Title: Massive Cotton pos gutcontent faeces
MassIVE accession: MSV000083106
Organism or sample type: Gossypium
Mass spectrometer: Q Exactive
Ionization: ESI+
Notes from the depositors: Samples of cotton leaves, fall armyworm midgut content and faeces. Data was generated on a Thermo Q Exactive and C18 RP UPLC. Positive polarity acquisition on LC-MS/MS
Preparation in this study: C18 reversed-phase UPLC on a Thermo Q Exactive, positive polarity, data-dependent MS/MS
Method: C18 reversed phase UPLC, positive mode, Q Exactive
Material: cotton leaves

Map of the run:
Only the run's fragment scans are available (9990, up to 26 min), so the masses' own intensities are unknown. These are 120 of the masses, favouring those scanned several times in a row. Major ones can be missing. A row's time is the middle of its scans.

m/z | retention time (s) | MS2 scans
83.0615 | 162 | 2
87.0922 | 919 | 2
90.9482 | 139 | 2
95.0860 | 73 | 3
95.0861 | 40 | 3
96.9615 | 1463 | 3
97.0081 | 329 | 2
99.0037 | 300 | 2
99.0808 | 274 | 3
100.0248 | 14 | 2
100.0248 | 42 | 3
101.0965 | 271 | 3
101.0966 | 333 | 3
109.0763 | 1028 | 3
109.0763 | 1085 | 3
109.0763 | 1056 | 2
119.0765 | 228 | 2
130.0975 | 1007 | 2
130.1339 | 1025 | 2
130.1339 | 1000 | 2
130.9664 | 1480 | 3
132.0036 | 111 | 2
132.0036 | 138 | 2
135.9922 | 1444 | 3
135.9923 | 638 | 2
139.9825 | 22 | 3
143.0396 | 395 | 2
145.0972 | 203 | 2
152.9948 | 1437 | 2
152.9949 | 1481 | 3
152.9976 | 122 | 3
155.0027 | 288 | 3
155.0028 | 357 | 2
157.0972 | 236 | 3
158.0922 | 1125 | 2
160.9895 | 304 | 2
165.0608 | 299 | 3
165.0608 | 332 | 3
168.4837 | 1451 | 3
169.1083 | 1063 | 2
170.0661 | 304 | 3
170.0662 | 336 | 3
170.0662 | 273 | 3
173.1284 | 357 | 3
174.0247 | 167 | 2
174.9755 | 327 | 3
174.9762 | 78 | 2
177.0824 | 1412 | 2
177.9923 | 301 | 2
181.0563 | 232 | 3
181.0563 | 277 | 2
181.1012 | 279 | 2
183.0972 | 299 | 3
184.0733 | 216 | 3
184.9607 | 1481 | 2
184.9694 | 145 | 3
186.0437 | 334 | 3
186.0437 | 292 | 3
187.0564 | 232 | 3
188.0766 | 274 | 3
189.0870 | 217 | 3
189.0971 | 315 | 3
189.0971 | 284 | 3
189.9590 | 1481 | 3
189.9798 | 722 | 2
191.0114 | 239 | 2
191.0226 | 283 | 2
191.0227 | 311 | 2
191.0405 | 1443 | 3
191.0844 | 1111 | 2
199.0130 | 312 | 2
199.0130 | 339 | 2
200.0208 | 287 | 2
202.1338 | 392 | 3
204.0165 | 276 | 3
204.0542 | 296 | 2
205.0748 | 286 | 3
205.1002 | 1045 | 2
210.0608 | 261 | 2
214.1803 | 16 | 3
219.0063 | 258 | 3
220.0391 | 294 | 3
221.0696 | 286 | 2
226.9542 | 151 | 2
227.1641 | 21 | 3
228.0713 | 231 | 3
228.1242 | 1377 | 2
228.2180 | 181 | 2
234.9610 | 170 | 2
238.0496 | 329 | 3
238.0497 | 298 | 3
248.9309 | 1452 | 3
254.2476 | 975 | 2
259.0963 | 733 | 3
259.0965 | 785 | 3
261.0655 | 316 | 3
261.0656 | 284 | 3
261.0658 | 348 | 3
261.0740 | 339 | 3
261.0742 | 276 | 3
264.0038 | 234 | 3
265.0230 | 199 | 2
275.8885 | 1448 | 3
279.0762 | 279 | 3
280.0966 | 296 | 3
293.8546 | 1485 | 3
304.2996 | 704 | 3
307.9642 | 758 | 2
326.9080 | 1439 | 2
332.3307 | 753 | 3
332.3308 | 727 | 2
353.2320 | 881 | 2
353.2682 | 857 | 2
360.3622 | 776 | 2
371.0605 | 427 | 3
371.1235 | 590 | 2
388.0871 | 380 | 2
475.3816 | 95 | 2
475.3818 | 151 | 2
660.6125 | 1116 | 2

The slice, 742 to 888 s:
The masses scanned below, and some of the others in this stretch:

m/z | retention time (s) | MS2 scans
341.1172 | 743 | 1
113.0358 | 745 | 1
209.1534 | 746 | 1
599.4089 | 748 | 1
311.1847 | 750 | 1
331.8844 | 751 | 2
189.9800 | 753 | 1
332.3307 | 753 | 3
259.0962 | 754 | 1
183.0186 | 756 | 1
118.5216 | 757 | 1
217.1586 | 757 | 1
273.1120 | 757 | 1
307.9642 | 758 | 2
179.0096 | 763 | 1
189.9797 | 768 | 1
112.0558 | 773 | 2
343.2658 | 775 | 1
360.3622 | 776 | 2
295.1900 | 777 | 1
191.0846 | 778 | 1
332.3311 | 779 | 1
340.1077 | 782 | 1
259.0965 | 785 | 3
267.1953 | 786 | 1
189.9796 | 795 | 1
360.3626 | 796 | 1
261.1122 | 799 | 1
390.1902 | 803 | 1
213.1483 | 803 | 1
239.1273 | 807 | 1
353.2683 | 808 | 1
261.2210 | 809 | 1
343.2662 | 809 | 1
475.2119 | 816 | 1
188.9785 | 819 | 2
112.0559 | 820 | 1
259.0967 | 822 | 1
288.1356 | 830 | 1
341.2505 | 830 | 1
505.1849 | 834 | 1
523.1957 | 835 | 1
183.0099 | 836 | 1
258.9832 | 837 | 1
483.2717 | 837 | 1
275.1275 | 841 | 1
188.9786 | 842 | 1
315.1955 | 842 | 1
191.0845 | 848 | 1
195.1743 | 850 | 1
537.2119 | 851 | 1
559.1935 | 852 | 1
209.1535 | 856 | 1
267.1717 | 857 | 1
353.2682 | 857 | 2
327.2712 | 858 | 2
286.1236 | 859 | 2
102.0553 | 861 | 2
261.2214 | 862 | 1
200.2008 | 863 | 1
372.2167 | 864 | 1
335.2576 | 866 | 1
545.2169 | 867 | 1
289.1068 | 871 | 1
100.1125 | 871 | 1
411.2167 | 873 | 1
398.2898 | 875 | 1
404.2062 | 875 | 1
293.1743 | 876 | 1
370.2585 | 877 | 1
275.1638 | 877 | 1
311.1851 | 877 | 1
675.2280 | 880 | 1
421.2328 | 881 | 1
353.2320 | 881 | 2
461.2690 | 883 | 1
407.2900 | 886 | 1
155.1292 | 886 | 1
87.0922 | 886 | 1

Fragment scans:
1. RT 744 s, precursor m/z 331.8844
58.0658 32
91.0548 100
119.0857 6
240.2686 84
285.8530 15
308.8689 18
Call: Reads as inorganic or metal-containing ion.

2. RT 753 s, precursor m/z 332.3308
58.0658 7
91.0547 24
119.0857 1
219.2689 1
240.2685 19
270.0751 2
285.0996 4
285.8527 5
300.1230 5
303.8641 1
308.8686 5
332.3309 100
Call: Benzyl-dimethyl-tetradecylammonium, CCCCCCCCCCCCCC[N+](C)(C)Cc1ccccc1 or a close isomer (C23H42N, [M]+).
Fragment ions: 58.0658 = C3H8N+ | 91.0547 = C7H7+ | 119.0857 = C9H11+ | 240.2685 = C16H34N+ loss of C7H8 | 332.3309 = C23H42N+ (precursor)

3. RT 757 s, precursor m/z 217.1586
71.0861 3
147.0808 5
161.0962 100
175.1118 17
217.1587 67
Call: Composition C15H21O+; not identified further.
Fragment ions: 147.0808 = C10H11O+ loss of C5H10 | 161.0962 = C11H13O+ loss of C4H8 | 175.1118 = C12H15O+ loss of C3H6 | 217.1587 = C15H21O+ (precursor)

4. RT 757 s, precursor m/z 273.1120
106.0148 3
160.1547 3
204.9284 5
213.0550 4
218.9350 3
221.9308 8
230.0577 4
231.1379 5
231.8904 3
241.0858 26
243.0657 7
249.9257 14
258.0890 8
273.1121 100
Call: Composition C16H17O4+; not identified further.
Fragment ions: 213.0550 = C13H9O3+ loss of C3H8O | 230.0577 = C13H10O4+• | 241.0858 = C15H13O3+ loss of CH4O | 243.0657 = C14H11O4+ loss of C2H6 | 258.0890 = C15H14O4+• | 273.1121 = C16H17O4+ (precursor)

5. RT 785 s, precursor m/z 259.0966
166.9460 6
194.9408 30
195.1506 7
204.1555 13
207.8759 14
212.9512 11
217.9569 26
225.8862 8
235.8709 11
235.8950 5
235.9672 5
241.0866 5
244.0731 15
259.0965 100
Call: Losses from the precursor: H2O to 241.0866.

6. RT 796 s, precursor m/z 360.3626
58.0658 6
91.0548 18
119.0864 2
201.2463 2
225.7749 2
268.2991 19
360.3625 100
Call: [M]+ of C25H46N; probably Cetalkonium, CCCCCCCCCCCCCCCC[N+](C)(C)Cc1ccccc1 or a near isomer.
Fragment ions: 58.0658 = C3H8N+ | 91.0548 = C7H7+ | 119.0864 = C9H11+ | 360.3625 = C25H46N+ (precursor)

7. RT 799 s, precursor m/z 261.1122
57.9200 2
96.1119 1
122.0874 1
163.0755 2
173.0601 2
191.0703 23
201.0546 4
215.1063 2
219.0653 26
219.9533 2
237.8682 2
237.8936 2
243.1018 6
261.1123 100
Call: Composition C15H17O4+; not identified further.
Fragment ions: 163.0755 = C10H11O2+ loss of C5H6O2 | 173.0601 = C11H9O2+ loss of C4H8O2 | 191.0703 = C11H11O3+ loss of C4H6O | 201.0546 = C12H9O3+ loss of C3H8O | 219.0653 = C12H11O4+ loss of C3H6 | 243.1018 = C15H15O3+ loss of H2O | 261.1123 = C15H17O4+ (precursor)

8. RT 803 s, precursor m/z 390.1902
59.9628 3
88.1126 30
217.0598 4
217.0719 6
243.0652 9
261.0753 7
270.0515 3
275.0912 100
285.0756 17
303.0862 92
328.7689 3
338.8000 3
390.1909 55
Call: By mass alone: 88.1126 C5H14N+. Formula candidates: C21H28NO6+ 0.32.

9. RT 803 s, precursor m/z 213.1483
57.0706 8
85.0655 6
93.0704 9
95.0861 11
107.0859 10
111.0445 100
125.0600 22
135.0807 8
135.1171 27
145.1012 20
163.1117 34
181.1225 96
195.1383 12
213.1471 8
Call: Ion C12H21O3+, likely [M+H]+ of C12H20O3; structure open.
Candidates for C12H20O3 [M+H]+, with the chance of each: 0.06 3-hexylidene-4-methoxy-5-methyloxolan-2-one, CCCCCC=C1C(=O)OC(C)C1OC | 0.04 3-hexan-2-yl-4-(methoxymethyl)-2H-furan-5-one, CCCCC(C)C1=C(COC)C(=O)OC1 | 0.04 5-methoxy-3,4-dimethyl-5-pentylfuran-2-one, CCCCCC1(OC)OC(=O)C(C)=C1C | 0.86 not listed
Fragment ions: 57.0706 = C4H9+ | 85.0655 = C5H9O+ | 93.0704 = C7H9+ | 95.0861 = C7H11+ | 107.0859 = C8H11+ | 111.0445 = C6H7O2+ | 125.0600 = C7H9O2+ loss of C5H12O | 135.0807 = C9H11O+ | 135.1171 = C10H15+ loss of C2H6O3 | 145.1012 = C11H13+ | 163.1117 = C11H15O+ | 181.1225 = C11H17O2+ loss of CH4O | 195.1383 = C12H19O2+ loss of H2O | 213.1471 = C12H21O3+ (precursor)

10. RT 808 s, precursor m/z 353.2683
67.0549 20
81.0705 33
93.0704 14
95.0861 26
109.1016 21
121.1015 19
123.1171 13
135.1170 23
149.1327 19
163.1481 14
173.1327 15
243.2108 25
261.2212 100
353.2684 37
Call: [M+H]+ of MG 18:3, C21H36O4.
Fragment ions: 67.0549 = C5H7+ | 81.0705 = C6H9+ | 93.0704 = C7H9+ | 95.0861 = C7H11+ | 109.1016 = C8H13+ | 121.1015 = C9H13+ | 123.1171 = C9H15+ | 135.1170 = C10H15+ | 149.1327 = C11H17+ | 163.1481 = C12H19+ | 173.1327 = C13H17+ | 243.2108 = C18H27+ | 261.2212 = C18H29O+ loss of C3H8O3 | 353.2684 = C21H37O4+ (precursor)

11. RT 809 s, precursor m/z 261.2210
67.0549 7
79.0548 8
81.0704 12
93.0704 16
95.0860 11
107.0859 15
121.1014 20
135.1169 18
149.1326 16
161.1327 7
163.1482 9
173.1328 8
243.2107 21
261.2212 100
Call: Composition C18H29O+; not identified further.
Fragment ions: 67.0549 = C5H7+ | 79.0548 = C6H7+ | 81.0704 = C6H9+ | 93.0704 = C7H9+ | 95.0860 = C7H11+ | 107.0859 = C8H11+ | 121.1014 = C9H13+ | 135.1169 = C10H15+ | 149.1326 = C11H17+ | 161.1327 = C12H17+ | 163.1482 = C12H19+ loss of C6H10O | 173.1328 = C13H17+ loss of C5H12O | 243.2107 = C18H27+ loss of H2O | 261.2212 = C18H29O+ (precursor)

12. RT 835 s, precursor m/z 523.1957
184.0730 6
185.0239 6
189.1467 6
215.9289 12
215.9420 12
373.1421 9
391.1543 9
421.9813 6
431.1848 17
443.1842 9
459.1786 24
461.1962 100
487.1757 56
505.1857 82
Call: Ion formula probably C29H31O9+.
Fragment ions: 391.1543 = C24H23O5+ | 461.1962 = C28H29O6+ loss of CH2O3 | 487.1757 = C29H27O7+ loss of 2 H2O | 505.1857 = C29H29O8+ loss of H2O

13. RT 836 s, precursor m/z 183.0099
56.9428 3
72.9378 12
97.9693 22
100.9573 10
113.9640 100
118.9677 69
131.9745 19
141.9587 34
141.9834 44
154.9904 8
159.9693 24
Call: Reads as inorganic or metal-containing ion.

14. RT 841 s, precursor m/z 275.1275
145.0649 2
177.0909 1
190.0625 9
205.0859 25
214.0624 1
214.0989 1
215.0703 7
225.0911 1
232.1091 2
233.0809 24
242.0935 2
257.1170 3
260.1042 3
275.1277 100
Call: Composition C16H19O4+; not identified further.
Fragment ions: 145.0649 = C10H9O+ | 177.0909 = C11H13O2+ loss of C5H6O2 | 190.0625 = C11H10O3+• | 205.0859 = C12H13O3+ loss of C4H6O | 215.0703 = C13H11O3+ loss of C3H8O | 225.0911 = C15H13O2+ | 233.0809 = C13H13O4+ loss of C3H6 | 257.1170 = C16H17O3+ loss of H2O | 260.1042 = C15H16O4+• | 275.1277 = C16H19O4+ (precursor)

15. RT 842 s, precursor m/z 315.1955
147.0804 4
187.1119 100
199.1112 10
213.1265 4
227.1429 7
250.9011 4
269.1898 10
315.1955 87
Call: C20H26O3, seen as [M+H]+. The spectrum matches 1,4a-dimethyl-9-oxo-7-propan-2-yl-3,4,10,10a-tetrahydro-2H-phenanthrene-1-carboxylic acid, CC(C)c1ccc2c(c1)C(=O)CC1C(C)(C(=O)O)CCCC21C (MSI level 2).
Fragment ions: 147.0804 = C10H11O+ | 187.1119 = C13H15O+ | 227.1429 = C16H19O+ loss of C4H8O2 | 269.1898 = C19H25O+ loss of CH2O2 | 315.1955 = C20H27O3+ (precursor)

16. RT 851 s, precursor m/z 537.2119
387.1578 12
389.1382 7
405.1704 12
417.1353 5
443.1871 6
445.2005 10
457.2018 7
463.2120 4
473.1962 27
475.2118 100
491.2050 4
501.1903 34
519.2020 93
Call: Ion formula probably C30H33O9+.
Fragment ions: 389.1382 = C24H21O5+ | 405.1704 = C25H25O5+ | 417.1353 = C25H21O6+ | 443.1871 = C28H27O5+ loss of C2H6O4 | 457.2018 = C29H29O5+ loss of CH4O4 | 473.1962 = C29H29O6+ loss of CH2O2 + H2O | 475.2118 = C29H31O6+ loss of CH2O3 | 519.2020 = C30H31O8+ loss of H2O

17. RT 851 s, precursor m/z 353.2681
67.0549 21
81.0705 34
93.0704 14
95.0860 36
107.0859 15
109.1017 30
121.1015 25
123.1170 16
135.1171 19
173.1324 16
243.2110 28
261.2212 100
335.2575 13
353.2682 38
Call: [M+H]+ of MG 18:3, C21H36O4.
Fragment ions: 67.0549 = C5H7+ | 81.0705 = C6H9+ | 93.0704 = C7H9+ | 95.0860 = C7H11+ | 107.0859 = C8H11+ | 109.1017 = C8H13+ | 121.1015 = C9H13+ | 123.1170 = C9H15+ | 135.1171 = C10H15+ | 173.1324 = C13H17+ | 243.2110 = C18H27+ | 261.2212 = C18H29O+ loss of C3H8O3 | 353.2682 = C21H37O4+ (precursor)

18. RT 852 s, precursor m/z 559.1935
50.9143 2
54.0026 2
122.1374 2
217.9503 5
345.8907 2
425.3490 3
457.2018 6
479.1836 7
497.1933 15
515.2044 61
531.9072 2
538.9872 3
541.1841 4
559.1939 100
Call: Losses from the precursor: CO2 to 515.2044. Formula candidates: C30H32NaO9+ 0.71. Top candidate: [M+Na]+ of C30H32O9. If C30H32NaO9+: fragments: 541.1841 C30H30NaO8+, 515.2044 C29H32NaO7+, 497.1933 C29H30NaO6+, 479.1836 C29H28NaO5+.

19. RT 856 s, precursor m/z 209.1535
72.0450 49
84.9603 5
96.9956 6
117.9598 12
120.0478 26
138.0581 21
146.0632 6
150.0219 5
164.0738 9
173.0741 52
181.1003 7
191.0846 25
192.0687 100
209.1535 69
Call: Ion formula probably C13H21O2+. The call may need more than this one scan. Some main peaks are unassigned, so the spectrum may be mixed.

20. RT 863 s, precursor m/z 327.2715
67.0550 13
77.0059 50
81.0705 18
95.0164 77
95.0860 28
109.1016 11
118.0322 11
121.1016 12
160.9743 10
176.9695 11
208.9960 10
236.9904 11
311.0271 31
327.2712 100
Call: By mass alone: 121.1016 C9H13+, 109.1016 C8H13+, 95.0860 C7H11+, 81.0705 C6H9+, 67.0550 C5H7+.

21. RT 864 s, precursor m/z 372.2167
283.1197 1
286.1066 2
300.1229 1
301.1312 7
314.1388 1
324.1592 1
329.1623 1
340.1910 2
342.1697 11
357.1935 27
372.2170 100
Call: Ion formula probably C22H30NO4+.
Fragment ions: 301.1312 = C17H19NO4+• | 314.1388 = C18H20NO4+ loss of C4H10 | 324.1592 = C20H22NO3+ | 340.1910 = C21H26NO3+ loss of CH4O | 342.1697 = C20H24NO4+ loss of C2H6 | 357.1935 = C21H27NO4+• | 372.2170 = C22H30NO4+ (precursor)

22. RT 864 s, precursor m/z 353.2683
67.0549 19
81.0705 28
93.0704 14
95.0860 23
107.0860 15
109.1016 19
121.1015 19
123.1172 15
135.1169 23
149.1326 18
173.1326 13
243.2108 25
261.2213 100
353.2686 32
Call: [M+H]+ of MG 18:3, C21H36O4.
Fragment ions: 67.0549 = C5H7+ | 81.0705 = C6H9+ | 93.0704 = C7H9+ | 95.0860 = C7H11+ | 107.0860 = C8H11+ | 109.1016 = C8H13+ | 121.1015 = C9H13+ | 123.1172 = C9H15+ | 135.1169 = C10H15+ | 149.1326 = C11H17+ | 173.1326 = C13H17+ | 243.2108 = C18H27+ | 261.2213 = C18H29O+ loss of C3H8O3 | 353.2686 = C21H37O4+ (precursor)

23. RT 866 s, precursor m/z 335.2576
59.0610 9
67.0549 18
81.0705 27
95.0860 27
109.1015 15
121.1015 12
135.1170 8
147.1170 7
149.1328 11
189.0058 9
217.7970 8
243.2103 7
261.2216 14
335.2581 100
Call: Likely the lipid MG 18:3 (C21H36O4, [M+H-H2O]+).
Fragment ions: 67.0549 = C5H7+ | 81.0705 = C6H9+ | 95.0860 = C7H11+ | 109.1015 = C8H13+ | 121.1015 = C9H13+ | 135.1170 = C10H15+ | 147.1170 = C11H15+ | 149.1328 = C11H17+ | 261.2216 = C18H29O+ loss of C3H6O2 | 335.2581 = C21H35O3+ (precursor)

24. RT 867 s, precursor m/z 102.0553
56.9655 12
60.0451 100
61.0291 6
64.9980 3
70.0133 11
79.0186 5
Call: Composition C4H8NO2+; not identified further.
Fragment ions: 60.0451 = C2H6NO+ loss of C2H2O | 61.0291 = C2H5O2+ loss of C2H3N

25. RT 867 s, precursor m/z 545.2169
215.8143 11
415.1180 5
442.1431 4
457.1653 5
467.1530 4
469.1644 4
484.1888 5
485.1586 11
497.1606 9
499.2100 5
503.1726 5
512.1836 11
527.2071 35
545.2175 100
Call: Ion formula probably C32H33O8+.
Fragment ions: 415.1180 = C25H19O6+ | 442.1431 = C27H22O6+• | 457.1653 = C28H25O6+ loss of C4H8O2 | 469.1644 = C29H25O6+ loss of C3H8O2 | 484.1888 = C30H28O6+• | 497.1606 = C30H25O7+ | 503.1726 = C29H27O8+ loss of C3H6 | 512.1836 = C31H28O7+• | 527.2071 = C32H31O7+ loss of H2O | 545.2175 = C32H33O8+ (precursor)

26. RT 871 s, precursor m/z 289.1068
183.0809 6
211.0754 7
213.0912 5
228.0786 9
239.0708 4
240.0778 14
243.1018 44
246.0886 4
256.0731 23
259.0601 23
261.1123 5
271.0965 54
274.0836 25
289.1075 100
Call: Composition C16H17O5+; not identified further.
Fragment ions: 183.0809 = C13H11O+ | 211.0754 = C14H11O2+ loss of C2H6O3 | 213.0912 = C14H13O2+ loss of C2H4O3 | 228.0786 = C14H12O3+• | 239.0708 = C15H11O3+ | 243.1018 = C15H15O3+ loss of CH2O2 | 256.0731 = C15H12O4+• | 259.0601 = C14H11O5+ loss of C2H6 | 261.1123 = C15H17O4+ loss of CO | 271.0965 = C16H15O4+ loss of H2O | 274.0836 = C15H14O5+• | 289.1075 = C16H17O5+ (precursor)

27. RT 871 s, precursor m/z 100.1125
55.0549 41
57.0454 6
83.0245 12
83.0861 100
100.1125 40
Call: Composition C6H14N+; not identified further.
Fragment ions: 55.0549 = C4H7+ loss of C2H7N | 83.0861 = C6H11+ loss of NH3 | 100.1125 = C6H14N+ (precursor)

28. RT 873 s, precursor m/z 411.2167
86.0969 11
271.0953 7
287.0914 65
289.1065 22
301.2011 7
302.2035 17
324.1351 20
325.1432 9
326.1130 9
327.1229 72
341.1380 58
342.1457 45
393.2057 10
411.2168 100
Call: By mass alone: 86.0969 C5H12N+. Often a marker: 86.0969 (leucine or isoleucine immonium); isomers are possible.

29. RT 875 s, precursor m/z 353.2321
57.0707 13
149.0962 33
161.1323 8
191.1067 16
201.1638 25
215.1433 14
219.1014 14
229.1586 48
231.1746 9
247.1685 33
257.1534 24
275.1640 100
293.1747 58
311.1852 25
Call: Ion C20H33O5+, likely [M+H]+ of C20H32O5; structure open.
Fragment ions: 57.0707 = C4H9+ | 149.0962 = C10H13O+ | 161.1323 = C12H17+ | 191.1067 = C12H15O2+ | 201.1638 = C15H21+ | 231.1746 = C16H23O+ | 257.1534 = C17H21O2+ | 275.1640 = C17H23O3+ | 293.1747 = C17H25O4+ loss of C3H8O | 311.1852 = C17H27O5+ loss of C3H6

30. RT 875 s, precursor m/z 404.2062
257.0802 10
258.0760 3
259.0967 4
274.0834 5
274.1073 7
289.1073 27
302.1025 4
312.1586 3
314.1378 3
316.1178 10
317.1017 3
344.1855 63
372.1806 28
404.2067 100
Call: Ion formula probably C22H30NO6+.
Fragment ions: 258.0760 = C14H12NO4+ | 259.0967 = C15H15O4+ | 274.1073 = C15H16NO4+ | 289.1073 = C16H17O5+ | 302.1025 = C16H16NO5+ | 316.1178 = C17H18NO5+ loss of C5H12O | 317.1017 = C17H17O6+ loss of C5H13N | 344.1855 = C20H26NO4+ loss of C2H4O2 | 372.1806 = C21H26NO5+ loss of CH4O | 404.2067 = C22H30NO6+ (precursor)

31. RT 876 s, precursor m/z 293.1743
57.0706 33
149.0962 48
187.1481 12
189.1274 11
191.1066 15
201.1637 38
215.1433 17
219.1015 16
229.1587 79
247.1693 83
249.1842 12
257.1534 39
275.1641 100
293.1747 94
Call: Composition C17H25O4+; not identified further.
Fragment ions: 57.0706 = C4H9+ | 149.0962 = C10H13O+ | 187.1481 = C14H19+ | 189.1274 = C13H17O+ | 191.1066 = C12H15O2+ | 201.1637 = C15H21+ loss of C2H4O4 | 215.1433 = C15H19O+ loss of C2H6O3 | 219.1015 = C13H15O3+ loss of C4H10O | 229.1587 = C16H21O+ loss of CH2O2 + H2O | 247.1693 = C16H23O2+ loss of CH2O2 | 257.1534 = C17H21O2+ loss of 2 H2O | 275.1641 = C17H23O3+ loss of H2O | 293.1747 = C17H25O4+ (precursor)

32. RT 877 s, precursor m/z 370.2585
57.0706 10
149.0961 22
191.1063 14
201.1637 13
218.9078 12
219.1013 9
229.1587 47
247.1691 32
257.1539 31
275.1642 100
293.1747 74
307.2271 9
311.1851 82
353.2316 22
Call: Comes out with scan 29, and together they fit one molecule, C20H32O5, as [M+H]+ there and [M+NH4]+ here. The ion is then C20H36NO5+.
Fragment ions: 57.0706 = C4H9+ | 149.0961 = C10H13O+ | 191.1063 = C12H15O2+ | 201.1637 = C15H21+ | 257.1539 = C17H21O2+ | 275.1642 = C17H23O3+ | 293.1747 = C17H25O4+ | 307.2271 = C19H31O3+ loss of CH5NO2 | 311.1851 = C17H27O5+ loss of C3H9N

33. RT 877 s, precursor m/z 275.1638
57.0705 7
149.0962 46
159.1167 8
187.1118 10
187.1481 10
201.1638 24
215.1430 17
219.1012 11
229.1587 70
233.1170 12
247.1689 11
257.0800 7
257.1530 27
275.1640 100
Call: Composition C17H23O3+; not identified further.
Fragment ions: 57.0705 = C4H9+ | 149.0962 = C10H13O+ | 159.1167 = C12H15+ | 187.1118 = C13H15O+ loss of C4H8O2 | 187.1481 = C14H19+ loss of C3H4O3 | 201.1638 = C15H21+ loss of C2H2O3 | 215.1430 = C15H19O+ loss of C2H4O2 | 229.1587 = C16H21O+ loss of CH2O2 | 233.1170 = C14H17O3+ loss of C3H6 | 275.1640 = C17H23O3+ (precursor)

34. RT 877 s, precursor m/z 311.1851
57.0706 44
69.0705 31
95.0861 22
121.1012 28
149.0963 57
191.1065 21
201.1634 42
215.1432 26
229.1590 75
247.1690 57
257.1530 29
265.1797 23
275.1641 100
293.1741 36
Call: Composition C17H27O5+; not identified further.
Fragment ions: 57.0706 = C4H9+ | 69.0705 = C5H9+ | 95.0861 = C7H11+ | 121.1012 = C9H13+ | 149.0963 = C10H13O+ | 191.1065 = C12H15O2+ | 215.1432 = C15H19O+ | 229.1590 = C16H21O+ | 265.1797 = C16H25O3+ loss of CH2O2 | 275.1641 = C17H23O3+ loss of 2 H2O

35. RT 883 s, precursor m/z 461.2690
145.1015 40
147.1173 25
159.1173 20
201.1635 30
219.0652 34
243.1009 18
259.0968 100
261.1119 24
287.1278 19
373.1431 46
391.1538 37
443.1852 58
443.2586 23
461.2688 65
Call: Ion formula probably C30H37O4+.
Candidates for C30H36O4 [M+H]+, with the chance of each: 0.06 4,4'-diapolycopenedioic acid, CC(C=CC=C(C)C=CC=C(C)C(=O)O)=CC=CC=C(C)C=CC=C(C)C=CC=C(C)C(=O)O | 0.04 CC(=O)C1CCC2C3C=CC4=CC(=O)CCC4(C)C3CCC12CCCc1ccc(C(=O)O)cc1 | 0.90 not listed
Fragment ions: 145.1015 = C11H13+ | 147.1173 = C11H15+ | 159.1173 = C12H15+ | 201.1635 = C15H21+ | 219.0652 = C12H11O4+ | 259.0968 = C15H15O4+ | 261.1119 = C15H17O4+ | 287.1278 = C17H19O4+ | 443.2586 = C30H35O3+ loss of H2O | 461.2688 = C30H37O4+ (precursor)

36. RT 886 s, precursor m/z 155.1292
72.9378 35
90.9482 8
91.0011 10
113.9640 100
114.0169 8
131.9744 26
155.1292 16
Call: Ion formula probably C7H15N4+. Another ion of the same compound would help confirm this. Some main peaks are unassigned, so the spectrum may be mixed.

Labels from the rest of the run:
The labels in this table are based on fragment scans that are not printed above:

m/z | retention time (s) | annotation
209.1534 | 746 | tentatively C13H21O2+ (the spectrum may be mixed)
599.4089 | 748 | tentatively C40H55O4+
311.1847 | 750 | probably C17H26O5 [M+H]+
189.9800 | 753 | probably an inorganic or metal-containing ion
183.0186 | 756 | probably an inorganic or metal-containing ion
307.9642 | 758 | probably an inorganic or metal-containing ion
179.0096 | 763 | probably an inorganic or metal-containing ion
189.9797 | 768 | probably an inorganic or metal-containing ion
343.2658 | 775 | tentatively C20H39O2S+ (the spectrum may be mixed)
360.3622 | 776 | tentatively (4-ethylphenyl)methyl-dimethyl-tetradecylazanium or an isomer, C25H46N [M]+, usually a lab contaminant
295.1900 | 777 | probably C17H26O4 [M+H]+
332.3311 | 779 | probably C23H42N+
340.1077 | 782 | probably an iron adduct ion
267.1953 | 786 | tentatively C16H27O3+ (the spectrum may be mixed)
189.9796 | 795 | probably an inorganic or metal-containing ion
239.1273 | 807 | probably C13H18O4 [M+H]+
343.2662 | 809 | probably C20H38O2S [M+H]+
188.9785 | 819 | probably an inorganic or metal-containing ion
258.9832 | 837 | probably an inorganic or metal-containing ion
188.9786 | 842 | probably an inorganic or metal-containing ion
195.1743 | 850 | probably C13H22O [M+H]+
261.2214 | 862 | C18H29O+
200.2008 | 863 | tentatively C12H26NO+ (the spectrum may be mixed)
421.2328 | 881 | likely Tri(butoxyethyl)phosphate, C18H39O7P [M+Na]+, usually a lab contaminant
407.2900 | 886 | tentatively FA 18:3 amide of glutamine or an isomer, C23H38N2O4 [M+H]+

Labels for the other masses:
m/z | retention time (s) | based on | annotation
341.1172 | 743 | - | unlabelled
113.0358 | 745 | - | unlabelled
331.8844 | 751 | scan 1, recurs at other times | probably an inorganic or metal-containing ion (perhaps background, or a peak's tail)
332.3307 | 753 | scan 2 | Benzyl-dimethyl-tetradecylammonium or an isomer, C23H42N [M]+, usually a lab contaminant
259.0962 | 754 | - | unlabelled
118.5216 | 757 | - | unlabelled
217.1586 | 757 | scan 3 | C15H21O+
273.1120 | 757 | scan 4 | C16H17O4+
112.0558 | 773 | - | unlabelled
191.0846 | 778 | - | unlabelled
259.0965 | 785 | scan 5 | unlabelled
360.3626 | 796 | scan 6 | likely Cetalkonium or an isomer, C25H46N [M]+, usually a lab contaminant
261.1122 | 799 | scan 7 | C15H17O4+
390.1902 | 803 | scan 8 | unlabelled
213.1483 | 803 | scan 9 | probably C12H20O3 [M+H]+
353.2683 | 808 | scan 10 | MG 18:3, C21H36O4 [M+H]+
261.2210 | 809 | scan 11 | C18H29O+
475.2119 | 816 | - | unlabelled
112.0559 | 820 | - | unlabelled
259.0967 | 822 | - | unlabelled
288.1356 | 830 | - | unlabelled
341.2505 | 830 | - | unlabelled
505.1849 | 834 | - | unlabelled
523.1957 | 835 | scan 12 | tentatively C29H31O9+
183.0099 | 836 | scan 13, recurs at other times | probably an inorganic or metal-containing ion (perhaps background, or a peak's tail)
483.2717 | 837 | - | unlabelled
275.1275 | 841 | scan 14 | C16H19O4+
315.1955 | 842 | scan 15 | putatively 1,4a-dimethyl-9-oxo-7-propan-2-yl-3,4,10,10a-tetrahydro-2H-phenanthrene-1-carboxylic acid, C20H26O3 [M+H]+
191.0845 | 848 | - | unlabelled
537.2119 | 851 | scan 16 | tentatively C30H33O9+
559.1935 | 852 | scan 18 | unlabelled
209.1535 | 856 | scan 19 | tentatively C13H21O2+ (the spectrum may be mixed)
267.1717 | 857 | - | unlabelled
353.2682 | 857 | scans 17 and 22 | MG 18:3, C21H36O4 [M+H]+
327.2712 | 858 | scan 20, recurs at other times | unlabelled (perhaps background, or a peak's tail)
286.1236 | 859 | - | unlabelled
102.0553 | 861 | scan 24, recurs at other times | C4H8NO2+ (perhaps background, or a peak's tail)
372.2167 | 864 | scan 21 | tentatively C22H30NO4+
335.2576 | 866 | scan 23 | likely MG 18:3, C21H36O4 [M+H-H2O]+
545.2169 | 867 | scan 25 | tentatively C32H33O8+
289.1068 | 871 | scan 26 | C16H17O5+
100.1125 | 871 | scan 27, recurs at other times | C6H14N+ (perhaps background, or a peak's tail)
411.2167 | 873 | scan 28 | unlabelled
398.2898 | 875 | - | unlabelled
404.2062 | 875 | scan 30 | tentatively C22H30NO6+
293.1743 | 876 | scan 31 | C17H25O4+
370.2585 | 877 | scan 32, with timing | probably [M+NH4]+ of the molecule that gives 353.2320 (C20H32O5)
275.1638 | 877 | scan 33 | C17H23O3+
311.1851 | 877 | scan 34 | C17H27O5+
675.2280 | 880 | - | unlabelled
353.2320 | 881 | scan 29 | probably C20H32O5 [M+H]+
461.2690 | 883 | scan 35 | tentatively C30H37O4+
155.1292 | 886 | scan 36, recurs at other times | tentatively C7H15N4+ (the spectrum may be mixed) (perhaps background, or a peak's tail)
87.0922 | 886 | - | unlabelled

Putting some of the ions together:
- At 881 s, 2 masses probably come from one molecule, C20H32O5: 353.2320 [M+H]+ and 370.2585 [M+NH4]+.